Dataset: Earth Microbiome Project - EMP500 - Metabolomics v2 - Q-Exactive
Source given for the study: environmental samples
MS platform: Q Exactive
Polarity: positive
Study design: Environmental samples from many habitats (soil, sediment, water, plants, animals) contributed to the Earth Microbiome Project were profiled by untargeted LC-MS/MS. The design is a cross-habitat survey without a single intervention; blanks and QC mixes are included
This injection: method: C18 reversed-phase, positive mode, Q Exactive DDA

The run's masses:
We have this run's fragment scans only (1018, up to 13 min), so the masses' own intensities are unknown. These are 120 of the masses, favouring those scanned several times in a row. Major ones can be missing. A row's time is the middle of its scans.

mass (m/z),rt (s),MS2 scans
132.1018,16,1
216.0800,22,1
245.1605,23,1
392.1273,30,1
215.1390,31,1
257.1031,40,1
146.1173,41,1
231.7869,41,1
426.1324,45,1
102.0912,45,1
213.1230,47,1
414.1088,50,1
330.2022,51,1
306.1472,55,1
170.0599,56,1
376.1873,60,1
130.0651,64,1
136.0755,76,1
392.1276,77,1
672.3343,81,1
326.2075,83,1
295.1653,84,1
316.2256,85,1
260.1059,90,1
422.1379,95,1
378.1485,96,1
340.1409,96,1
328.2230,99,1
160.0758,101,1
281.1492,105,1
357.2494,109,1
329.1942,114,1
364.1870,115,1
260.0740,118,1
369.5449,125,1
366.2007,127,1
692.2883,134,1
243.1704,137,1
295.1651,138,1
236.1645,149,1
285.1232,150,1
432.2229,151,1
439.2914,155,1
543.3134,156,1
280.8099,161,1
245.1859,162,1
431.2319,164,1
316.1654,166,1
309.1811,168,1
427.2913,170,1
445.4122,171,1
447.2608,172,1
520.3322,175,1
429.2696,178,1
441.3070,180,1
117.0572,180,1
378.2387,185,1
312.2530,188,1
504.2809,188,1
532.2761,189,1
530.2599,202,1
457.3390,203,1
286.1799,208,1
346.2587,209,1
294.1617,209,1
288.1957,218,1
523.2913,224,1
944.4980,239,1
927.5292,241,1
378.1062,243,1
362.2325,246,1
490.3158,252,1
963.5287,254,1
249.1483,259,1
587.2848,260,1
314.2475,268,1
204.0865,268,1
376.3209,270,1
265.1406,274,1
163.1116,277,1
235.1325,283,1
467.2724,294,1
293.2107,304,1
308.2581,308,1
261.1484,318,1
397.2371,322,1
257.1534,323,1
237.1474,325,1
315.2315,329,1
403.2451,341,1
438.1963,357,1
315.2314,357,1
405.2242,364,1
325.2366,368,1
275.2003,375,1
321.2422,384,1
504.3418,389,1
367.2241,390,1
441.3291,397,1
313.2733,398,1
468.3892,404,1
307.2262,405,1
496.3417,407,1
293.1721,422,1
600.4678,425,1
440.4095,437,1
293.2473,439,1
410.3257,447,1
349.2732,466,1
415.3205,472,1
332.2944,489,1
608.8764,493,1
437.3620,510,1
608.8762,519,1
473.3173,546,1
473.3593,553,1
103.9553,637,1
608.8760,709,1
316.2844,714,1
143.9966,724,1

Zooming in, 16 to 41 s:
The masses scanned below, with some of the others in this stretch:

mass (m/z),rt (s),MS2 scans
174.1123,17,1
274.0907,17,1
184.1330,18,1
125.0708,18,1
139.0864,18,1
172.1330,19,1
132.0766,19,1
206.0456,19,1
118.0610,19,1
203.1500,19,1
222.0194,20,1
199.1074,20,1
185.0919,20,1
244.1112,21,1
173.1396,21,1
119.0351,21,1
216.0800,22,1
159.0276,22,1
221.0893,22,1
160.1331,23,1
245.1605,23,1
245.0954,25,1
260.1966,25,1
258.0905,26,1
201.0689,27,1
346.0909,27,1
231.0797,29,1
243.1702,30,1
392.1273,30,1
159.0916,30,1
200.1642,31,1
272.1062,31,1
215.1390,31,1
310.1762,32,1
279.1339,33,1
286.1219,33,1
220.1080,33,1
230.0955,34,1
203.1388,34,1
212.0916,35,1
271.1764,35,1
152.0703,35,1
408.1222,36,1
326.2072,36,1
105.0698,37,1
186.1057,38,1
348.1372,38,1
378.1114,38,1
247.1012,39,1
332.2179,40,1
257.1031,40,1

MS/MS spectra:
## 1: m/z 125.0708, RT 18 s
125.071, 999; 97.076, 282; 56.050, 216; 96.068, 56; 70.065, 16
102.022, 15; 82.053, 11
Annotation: Ion C6H9N2O+, likely [M+H]+ of C6H8N2O; structure open. This scan alone may not settle the call.
Peak formulas, by exact mass:
- m/z 125.071 precursor
- m/z 97.076 C5H9N2+ loss of CO
- m/z 70.065 C4H8N+ loss of C2HNO
- m/z 56.050 C3H6N+ loss of C3H3NO

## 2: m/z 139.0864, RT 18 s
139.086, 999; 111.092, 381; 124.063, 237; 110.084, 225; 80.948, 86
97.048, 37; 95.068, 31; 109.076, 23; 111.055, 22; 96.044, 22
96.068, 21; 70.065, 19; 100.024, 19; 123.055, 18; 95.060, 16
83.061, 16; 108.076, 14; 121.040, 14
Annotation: Ion C7H11N2O+, likely [M+H]+ of C7H10N2O; structure open.
Peak formulas, by exact mass:
- m/z 139.086 precursor
- m/z 124.063 C6H8N2O+•
- m/z 123.055 C6H7N2O+ loss of CH4
- m/z 111.092 C6H11N2+ loss of CO
- m/z 111.055 C5H7N2O+ loss of C2H4
- m/z 109.076 C6H9N2+ loss of CH2O
- m/z 96.044 C5H6NO+ loss of C2H5N
- m/z 95.060 C5H7N2+ loss of C2H4O
- m/z 83.061 C4H7N2+ loss of C3H4O
- m/z 70.065 C4H8N+ loss of C3H3NO

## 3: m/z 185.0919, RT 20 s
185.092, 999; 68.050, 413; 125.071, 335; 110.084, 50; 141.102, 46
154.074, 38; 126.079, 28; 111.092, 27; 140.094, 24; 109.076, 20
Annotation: The ion is C8H13N2O3+.
Peak formulas, by exact mass:
- m/z 185.092 precursor
- m/z 141.102 C7H13N2O+ loss of CO2
- m/z 125.071 C6H9N2O+ loss of C2H4O2
- m/z 111.092 C6H11N2+ loss of C2H2O3
- m/z 109.076 C6H9N2+ loss of C2H4O3
- m/z 68.050 C4H6N+
Chance of each structure for C8H12N2O3 [M+H]+:
- 13% COC(C(=O)[O-])c1cn(C)c[n+]1C
- 87% other

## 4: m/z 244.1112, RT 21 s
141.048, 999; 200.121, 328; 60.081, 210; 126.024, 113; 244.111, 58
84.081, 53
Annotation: [M+H]+ of C10H17N3O2S, probably S-methyl-ergothioneine, CSc1ncc(CC(C(=O)[O-])[N+](C)(C)C)[nH]1. Class: Carboxylic acids and derivatives.
Peak formulas, by exact mass:
- m/z 244.111 precursor
- m/z 200.121 C9H18N3S+ loss of CO2
- m/z 141.048 C6H9N2S+
- m/z 126.024 C5H6N2S+•
- m/z 84.081 C5H10N+
- m/z 60.081 C3H10N+ protonated trimethylamine
Chance of each structure for C10H17N3O2S [M+H]+:
- 81% S-methyl-ergothioneine, CSc1ncc(CC(C(=O)[O-])[N+](C)(C)C)[nH]1
- 19% other

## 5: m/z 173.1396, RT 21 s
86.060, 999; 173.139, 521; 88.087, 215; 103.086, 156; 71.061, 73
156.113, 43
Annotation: Ion C7H17N4O+, likely [M+H]+ of C7H16N4O; structure open.
Peak formulas, by exact mass:
- m/z 173.139 precursor
- m/z 156.113 C7H14N3O+ loss of NH3
- m/z 103.086 C4H11N2O+ loss of C3H6N2
- m/z 88.087 C3H10N3+ loss of C4H7NO
- m/z 86.060 C4H8NO+ loss of C3H9N3
- m/z 71.061 C3H7N2+
Chance of each structure for C7H16N4O [M+H]+:
- 10% N-[2-[(N,N'-dimethylcarbamimidoyl)amino]ethyl]acetamide, CN=C(NC)NCCNC(C)=O
- 90% other

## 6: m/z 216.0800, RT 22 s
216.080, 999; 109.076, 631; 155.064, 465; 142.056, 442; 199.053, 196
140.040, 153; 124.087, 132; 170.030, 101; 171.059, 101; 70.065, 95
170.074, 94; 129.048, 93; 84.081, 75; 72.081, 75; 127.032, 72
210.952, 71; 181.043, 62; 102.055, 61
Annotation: Ion C8H14N3O2S+, likely [M+H]+ of C8H13N3O2S; structure open.
Peak formulas, by exact mass:
- m/z 216.080 precursor
- m/z 199.053 C8H11N2O2S+ loss of NH3
- m/z 181.043 C8H9N2OS+ loss of H2O + NH3
- m/z 171.059 C7H11N2OS+ loss of CH3NO
- m/z 170.074 C7H12N3S+ loss of CH2O2
- m/z 155.064 C7H11N2S+ loss of CH3NO2
- m/z 140.040 C6H8N2S+•
- m/z 129.048 C5H9N2S+ loss of C3H5NO2
- m/z 127.032 C5H7N2S+ loss of C3H7NO2
- m/z 124.087 C6H10N3+ loss of C2H4O2S
- m/z 109.076 C6H9N2+
- m/z 102.055 C4H8NO2+
- m/z 84.081 C5H10N+
- m/z 72.081 C4H10N+
- m/z 70.065 C4H8N+
Chance of each structure for C8H13N3O2S [M+H]+:
- 9% CSc1ncn(C)c1CC(N)C(=O)O (in silico)
- 8% CSc1ncc(CC(N)C(=O)O)n1C
- 83% other

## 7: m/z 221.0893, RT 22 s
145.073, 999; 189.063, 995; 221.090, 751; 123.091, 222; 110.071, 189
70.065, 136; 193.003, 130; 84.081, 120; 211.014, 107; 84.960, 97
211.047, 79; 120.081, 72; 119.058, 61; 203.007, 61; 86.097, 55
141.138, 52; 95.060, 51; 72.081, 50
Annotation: Best ion formula, uncertain: C9H14N2NaO3+.
Peak formulas, by exact mass:
- m/z 221.090 precursor
- m/z 189.063 C8H10N2NaO2+ loss of CH4O
- m/z 145.073 C7H10N2Na+ loss of C2H4O3
- m/z 123.091 C7H11N2+ loss of C2H3NaO3
- m/z 120.081 C8H10N+
- m/z 119.058 C5H8N2Na+
- m/z 95.060 C5H7N2+
- m/z 86.097 C5H12N+
- m/z 84.081 C5H10N+
- m/z 72.081 C4H10N+
- m/z 70.065 C4H8N+

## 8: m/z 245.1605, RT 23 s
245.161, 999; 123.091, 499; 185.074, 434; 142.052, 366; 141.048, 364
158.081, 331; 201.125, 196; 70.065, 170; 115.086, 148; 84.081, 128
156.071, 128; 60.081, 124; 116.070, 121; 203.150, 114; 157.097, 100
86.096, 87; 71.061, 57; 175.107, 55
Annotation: Best ion formula, uncertain: C10H21N4O3+. This ion alone may not settle the call.
Peak formulas, by exact mass:
- m/z 245.161 precursor
- m/z 203.150 C8H19N4O2+ loss of C2H2O
- m/z 175.107 C7H15N2O3+ loss of C3H6N2
- m/z 158.081 C7H12NO3+ loss of C3H9N3
- m/z 157.097 C7H13N2O2+ loss of C3H8N2O
- m/z 123.091 C7H11N2+
- m/z 116.070 C5H10NO2+
- m/z 115.086 C5H11N2O+
- m/z 86.096 C5H12N+
- m/z 84.081 C5H10N+
- m/z 71.061 C3H7N2+
- m/z 70.065 C4H8N+
- m/z 60.081 C3H10N+

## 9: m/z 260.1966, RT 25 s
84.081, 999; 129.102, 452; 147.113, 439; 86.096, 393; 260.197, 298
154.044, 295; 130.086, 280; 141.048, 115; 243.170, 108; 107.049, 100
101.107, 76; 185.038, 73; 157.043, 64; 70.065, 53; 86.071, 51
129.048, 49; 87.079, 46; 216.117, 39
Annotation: [M+H]+ of C12H25N3O3; probably H-Lys-Leu-OH, CC(C)CC(NC(=O)C(N)CCCCN)C(=O)O or a near isomer.
Peak formulas, by exact mass:
- m/z 260.197 precursor
- m/z 243.170 C12H23N2O3+ loss of NH3
- m/z 147.113 C6H15N2O2+
- m/z 130.086 C6H12NO2+
- m/z 129.102 C6H13N2O+
- m/z 107.049 C7H7O+
- m/z 101.107 C5H13N2+
- m/z 86.096 C5H12N+
- m/z 86.071 C3H8N3+
- m/z 84.081 C5H10N+
- m/z 70.065 C4H8N+
Chance of each structure for C12H25N3O3 [M+H]+:
- 27% H-Lys-Leu-OH, CC(C)CC(NC(=O)C(N)CCCCN)C(=O)O
- 4% Lysyl-Isoleucine, CCC(C)C(NC(=O)C(N)CCCCN)C(=O)O
- 69% other

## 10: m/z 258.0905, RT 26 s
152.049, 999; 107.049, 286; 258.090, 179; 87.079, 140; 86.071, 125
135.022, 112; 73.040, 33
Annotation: Ion C10H16N3O3S+, likely [M+H]+ of C10H15N3O3S; structure open.
Peak formulas, by exact mass:
- m/z 258.090 precursor
- m/z 152.049 C3H10N3O2S+
- m/z 135.022 C3H7N2O2S+
- m/z 107.049 C7H7O+
- m/z 86.071 C3H8N3+
Chance of each structure for C10H15N3O3S [M+H]+:
- 18% N=C(N)NCCS(=O)(=O)Cc1ccc(O)cc1 (in silico)
- 82% other

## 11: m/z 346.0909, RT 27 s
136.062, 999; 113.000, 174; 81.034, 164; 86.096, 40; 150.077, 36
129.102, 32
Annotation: [M+H]+ of C11H16N5O6P; a weak lead is COP(=O)(O)OCC1OC(n2cnc3c(N)ncnc32)CC1O or something close to it.
Peak formulas, by exact mass:
- m/z 136.062 C5H6N5+
- m/z 113.000 CH6O4P+
- m/z 81.034 C5H5O+
Chance of each structure for C11H16N5O6P [M+H]+:
- 13% COP(=O)(O)OCC1OC(n2cnc3c(N)ncnc32)CC1O
- 13% COC1CC(n2cnc3c(N)ncnc32)OC1COP(=O)(O)O
- 74% other

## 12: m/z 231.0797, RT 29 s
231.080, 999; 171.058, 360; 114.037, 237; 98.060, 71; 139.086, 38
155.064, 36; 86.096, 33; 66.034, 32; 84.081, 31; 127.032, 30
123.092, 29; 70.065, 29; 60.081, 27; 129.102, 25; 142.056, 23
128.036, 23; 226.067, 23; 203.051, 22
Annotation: Best ion formula, uncertain: C9H15N2O3S+. This scan alone may not settle the call.
Peak formulas, by exact mass:
- m/z 231.080 precursor
- m/z 171.058 C7H11N2OS+ loss of C2H4O2
- m/z 155.064 C7H11N2S+ loss of C2H4O3
- m/z 139.086 C7H11N2O+ loss of C2H4O2S
- m/z 129.102 C6H13N2O+
- m/z 127.032 C5H7N2S+
- m/z 123.092 C7H11N2+
- m/z 114.037 C5H8NS+
- m/z 98.060 C5H8NO+
- m/z 86.096 C5H12N+
- m/z 84.081 C5H10N+
- m/z 70.065 C4H8N+
- m/z 66.034 C4H4N+
- m/z 60.081 C3H10N+
Chance of each structure for C9H14N2O3S [M+H]+:
- 28% reticulatin A, CSc1c(CC(O)C(=O)[O-])[n+](C)cn1C
- 5% reticulatin B, COC(C(=O)[O-])c1c(SC)n(C)c[n+]1C
- 3% Cc1nc(N(C)C)sc1CC(O)C(=O)O
- 64% other

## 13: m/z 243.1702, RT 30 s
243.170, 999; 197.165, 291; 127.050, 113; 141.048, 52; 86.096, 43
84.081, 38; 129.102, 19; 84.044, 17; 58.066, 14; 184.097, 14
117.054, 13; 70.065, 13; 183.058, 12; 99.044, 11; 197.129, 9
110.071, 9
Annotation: Appears at about the same time as scan 9, and together they fit one molecule, C12H25N3O3, as [M+H]+ there and [M+H-NH3]+ here. That would make the ion C12H23N2O3+.
Peak formulas, by exact mass:
- m/z 243.170 precursor
- m/z 197.165 C11H21N2O+ loss of CH2O2
- m/z 184.097 C9H14NO3+ loss of C3H9N
- m/z 129.102 C6H13N2O+
- m/z 127.050 C5H7N2O2+
- m/z 117.054 C5H9O3+
- m/z 86.096 C5H12N+
- m/z 84.081 C5H10N+
- m/z 84.044 C4H6NO+
- m/z 70.065 C4H8N+
- m/z 58.066 C3H8N+

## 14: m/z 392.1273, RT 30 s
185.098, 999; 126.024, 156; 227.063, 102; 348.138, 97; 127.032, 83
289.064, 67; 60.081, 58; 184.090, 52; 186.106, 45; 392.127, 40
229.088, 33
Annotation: Formula C18H21N3O5S ([M+H]+), rings plus double bonds: 10. No structure assigned.
Peak formulas, by exact mass:
- m/z 392.127 precursor
- m/z 348.138 C17H22N3O3S+ loss of CO2
- m/z 289.064 C14H13N2O3S+
- m/z 227.063 C13H11N2S+
- m/z 186.106 C8H16N3S+
- m/z 184.090 C8H14N3S+
- m/z 127.032 C5H7N2S+
- m/z 126.024 C5H6N2S+•
- m/z 60.081 C3H10N+

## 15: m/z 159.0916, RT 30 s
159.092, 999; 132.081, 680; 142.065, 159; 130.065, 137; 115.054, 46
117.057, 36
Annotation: Ion C10H11N2+, likely [M+H]+ of C10H10N2; structure open.
Peak formulas, by exact mass:
- m/z 159.092 precursor
- m/z 142.065 C10H8N+ loss of NH3
- m/z 132.081 C9H10N+ loss of HCN
- m/z 130.065 C9H8N+ loss of CH3N
- m/z 115.054 C9H7+ loss of CH4N2
Chance of each structure for C10H10N2 [M+H]+:
- 15% 1,2,3,4-tetrahydropyrrolo[2,3-b]indole, c1ccc2c3c([nH]c2c1)NCC3
- 85% other

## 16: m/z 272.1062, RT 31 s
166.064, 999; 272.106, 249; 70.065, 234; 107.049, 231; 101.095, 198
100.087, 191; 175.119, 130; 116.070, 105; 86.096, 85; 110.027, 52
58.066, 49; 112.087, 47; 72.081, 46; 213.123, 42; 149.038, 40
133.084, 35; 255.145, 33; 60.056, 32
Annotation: Ion C11H18N3O3S+, likely [M+H]+ of C11H17N3O3S; structure open.
Peak formulas, by exact mass:
- m/z 272.106 precursor
- m/z 213.123 C10H17N2O3+ loss of CHNS
- m/z 166.064 C4H12N3O2S+
- m/z 116.070 C5H10NO2+
- m/z 112.087 C5H10N3+
- m/z 110.027 C2H8NO2S+
- m/z 107.049 C7H7O+
- m/z 100.087 C4H10N3+
- m/z 86.096 C5H12N+
- m/z 72.081 C4H10N+
- m/z 70.065 C4H8N+
- m/z 58.066 C3H8N+

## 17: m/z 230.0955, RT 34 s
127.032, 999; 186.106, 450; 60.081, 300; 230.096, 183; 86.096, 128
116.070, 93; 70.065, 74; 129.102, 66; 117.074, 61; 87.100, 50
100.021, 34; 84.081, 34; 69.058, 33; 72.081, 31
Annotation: C9H15N3O2S, [M+H]+: Ergothioneine or an isomer (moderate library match). C[N+](C)(C)C(Cc1c[nH]c(=S)[nH]1)C(=O)[O-].
Peak formulas, by exact mass:
- m/z 230.096 precursor
- m/z 186.106 C8H16N3S+ loss of CO2
- m/z 127.032 C5H7N2S+
- m/z 100.021 C4H6NS+
- m/z 60.081 C3H10N+

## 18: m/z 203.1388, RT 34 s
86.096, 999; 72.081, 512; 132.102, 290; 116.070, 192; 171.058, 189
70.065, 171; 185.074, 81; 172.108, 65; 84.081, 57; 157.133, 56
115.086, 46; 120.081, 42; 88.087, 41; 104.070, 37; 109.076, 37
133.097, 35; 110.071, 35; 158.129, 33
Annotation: Ion C9H19N2O3+, likely [M+H]+ of C9H18N2O3; structure open.
Peak formulas, by exact mass:
- m/z 157.133 C8H17N2O+ loss of CH2O2
- m/z 132.102 C6H14NO2+ loss of C3H5NO
- m/z 120.081 C8H10N+
- m/z 116.070 C5H10NO2+ loss of C4H9NO
- m/z 115.086 C5H11N2O+ loss of C4H8O2
- m/z 86.096 C5H12N+
- m/z 84.081 C5H10N+
- m/z 72.081 C4H10N+
- m/z 70.065 C4H8N+
Chance of each structure for C9H18N2O3 [M+H]+:
- 13% Ala-Ile, CCC(C)C(NC(=O)C(C)N)C(=O)O
- 4% Ala-Leu, CC(C)CC(NC(=O)C(C)N)C(=O)O
- 83% other

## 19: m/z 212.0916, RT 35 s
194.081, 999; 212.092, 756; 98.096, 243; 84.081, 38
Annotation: Ion C10H14NO4+, likely [M+H]+ of C10H13NO4; structure open.
Peak formulas, by exact mass:
- m/z 212.092 precursor
- m/z 194.081 C10H12NO3+ loss of H2O
- m/z 98.096 C6H12N+

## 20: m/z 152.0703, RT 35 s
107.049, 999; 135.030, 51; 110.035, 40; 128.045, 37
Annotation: The ion is C8H10NO2+.
Peak formulas, by exact mass:
- m/z 107.049 C7H7O+ loss of CH3NO

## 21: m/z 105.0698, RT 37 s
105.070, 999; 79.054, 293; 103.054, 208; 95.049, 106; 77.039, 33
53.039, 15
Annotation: The ion is C8H9+.
Peak formulas, by exact mass:
- m/z 105.070 precursor
- m/z 79.054 C6H7+ loss of C2H2
- m/z 77.039 C6H5+ loss of C2H4
- m/z 53.039 C4H5+ loss of C4H4

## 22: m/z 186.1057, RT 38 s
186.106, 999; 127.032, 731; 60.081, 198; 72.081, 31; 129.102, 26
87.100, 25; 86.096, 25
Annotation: The ion is C8H16N3S+. May be an in-source fragment.
Peak formulas, by exact mass:
- m/z 186.106 precursor
- m/z 127.032 C5H7N2S+ loss of C3H9N
- m/z 72.081 C4H10N+
- m/z 60.081 C3H10N+

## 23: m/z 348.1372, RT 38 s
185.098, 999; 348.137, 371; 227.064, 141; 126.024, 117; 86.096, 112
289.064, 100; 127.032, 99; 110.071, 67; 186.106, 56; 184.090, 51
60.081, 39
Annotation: Best ion formula, uncertain: C17H22N3O3S+.
Peak formulas, by exact mass:
- m/z 348.137 precursor
- m/z 289.064 C14H13N2O3S+ loss of C3H9N
- m/z 227.064 C13H11N2S+
- m/z 186.106 C8H16N3S+
- m/z 184.090 C8H14N3S+
- m/z 127.032 C5H7N2S+
- m/z 126.024 C5H6N2S+•
- m/z 110.071 C5H8N3+
- m/z 86.096 C5H12N+

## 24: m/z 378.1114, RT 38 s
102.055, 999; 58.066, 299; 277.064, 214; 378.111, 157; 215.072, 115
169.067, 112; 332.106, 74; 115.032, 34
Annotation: Level 4: C17H19N3O5S | [M+H]+.
Peak formulas, by exact mass:
- m/z 378.111 precursor
- m/z 332.106 C16H18N3O3S+ loss of CH2O2
- m/z 277.064 C13H13N2O3S+
- m/z 169.067 C7H11N3S+•
- m/z 102.055 C4H8NO2+
- m/z 58.066 C3H8N+

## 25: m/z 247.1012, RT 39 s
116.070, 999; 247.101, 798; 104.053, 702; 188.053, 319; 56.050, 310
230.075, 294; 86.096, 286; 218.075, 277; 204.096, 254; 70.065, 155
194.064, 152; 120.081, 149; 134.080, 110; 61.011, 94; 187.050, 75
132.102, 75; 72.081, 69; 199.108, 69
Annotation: Best ion formula, uncertain: C11H12N5O2+. The selected precursor is its M+1 isotope peak.

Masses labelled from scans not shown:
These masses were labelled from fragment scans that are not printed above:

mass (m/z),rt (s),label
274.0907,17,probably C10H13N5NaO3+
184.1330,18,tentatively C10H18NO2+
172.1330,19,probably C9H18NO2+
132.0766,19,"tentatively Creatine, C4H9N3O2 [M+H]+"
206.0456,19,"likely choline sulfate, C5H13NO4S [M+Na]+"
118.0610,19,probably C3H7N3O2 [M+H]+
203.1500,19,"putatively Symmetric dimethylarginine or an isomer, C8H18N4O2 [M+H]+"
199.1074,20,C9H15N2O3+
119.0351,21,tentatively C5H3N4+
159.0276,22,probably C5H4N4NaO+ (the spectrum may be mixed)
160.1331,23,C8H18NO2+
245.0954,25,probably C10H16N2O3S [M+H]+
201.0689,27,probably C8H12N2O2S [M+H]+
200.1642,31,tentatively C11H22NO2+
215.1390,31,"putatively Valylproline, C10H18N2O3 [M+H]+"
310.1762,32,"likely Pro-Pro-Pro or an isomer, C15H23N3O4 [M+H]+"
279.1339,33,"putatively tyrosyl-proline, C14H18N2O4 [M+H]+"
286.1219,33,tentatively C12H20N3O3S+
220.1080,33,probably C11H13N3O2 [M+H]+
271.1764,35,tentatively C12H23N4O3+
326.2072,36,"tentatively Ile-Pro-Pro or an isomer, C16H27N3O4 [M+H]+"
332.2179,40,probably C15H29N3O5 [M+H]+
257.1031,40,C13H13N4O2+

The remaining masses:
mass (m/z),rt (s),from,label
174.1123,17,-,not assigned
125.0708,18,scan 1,probably C6H8N2O [M+H]+
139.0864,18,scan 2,probably C7H10N2O [M+H]+
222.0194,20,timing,probably [M+K]+ of the molecule that gives 206.0456 (likely choline sulfate)
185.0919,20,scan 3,C8H13N2O3+
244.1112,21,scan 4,"likely S-methyl-ergothioneine, C10H17N3O2S [M+H]+"
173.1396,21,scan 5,probably C7H16N4O [M+H]+
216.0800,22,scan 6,probably C8H13N3O2S [M+H]+
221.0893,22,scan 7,tentatively C9H14N2NaO3+
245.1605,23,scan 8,tentatively C10H21N4O3+
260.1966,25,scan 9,"likely H-Lys-Leu-OH or an isomer, C12H25N3O3 [M+H]+"
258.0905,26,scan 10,probably C10H15N3O3S [M+H]+
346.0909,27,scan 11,"tentatively COP(=O)(O)OCC1OC(n2cnc3c(N)ncnc32)CC1O or an isomer, C11H16N5O6P [M+H]+"
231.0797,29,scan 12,tentatively C9H15N2O3S+
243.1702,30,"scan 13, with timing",probably [M+H-NH3]+ of the molecule that gives 260.1966 (likely H-Lys-Leu-OH or an isomer)
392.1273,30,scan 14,probably C18H21N3O5S [M+H]+
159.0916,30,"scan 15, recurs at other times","probably C10H10N2 [M+H]+ (perhaps background, or a peak's tail)"
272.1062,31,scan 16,probably C11H17N3O3S [M+H]+
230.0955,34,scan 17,"tentatively Ergothioneine or an isomer, C9H15N3O2S [M+H]+"
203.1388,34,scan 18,probably C9H18N2O3 [M+H]+
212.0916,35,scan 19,probably C10H13NO4 [M+H]+
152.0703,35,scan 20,C8H10NO2+
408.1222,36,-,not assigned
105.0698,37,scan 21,C8H9+
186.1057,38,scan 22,C8H16N3S+
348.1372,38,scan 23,tentatively C17H22N3O3S+
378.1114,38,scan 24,probably C17H19N3O5S [M+H]+
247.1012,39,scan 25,perhaps an isotope peak of C11H12N5O2+

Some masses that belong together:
- At 19 s, 2 masses probably come from one molecule, likely choline sulfate (C5H13NO4S): 206.0456 [M+Na]+ and 222.0194 [M+K]+.
- At 25 s, 2 masses probably come from one molecule, likely H-Lys-Leu-OH or an isomer (C12H25N3O3): 260.1966 [M+H]+ and 243.1702 [M+H-NH3]+.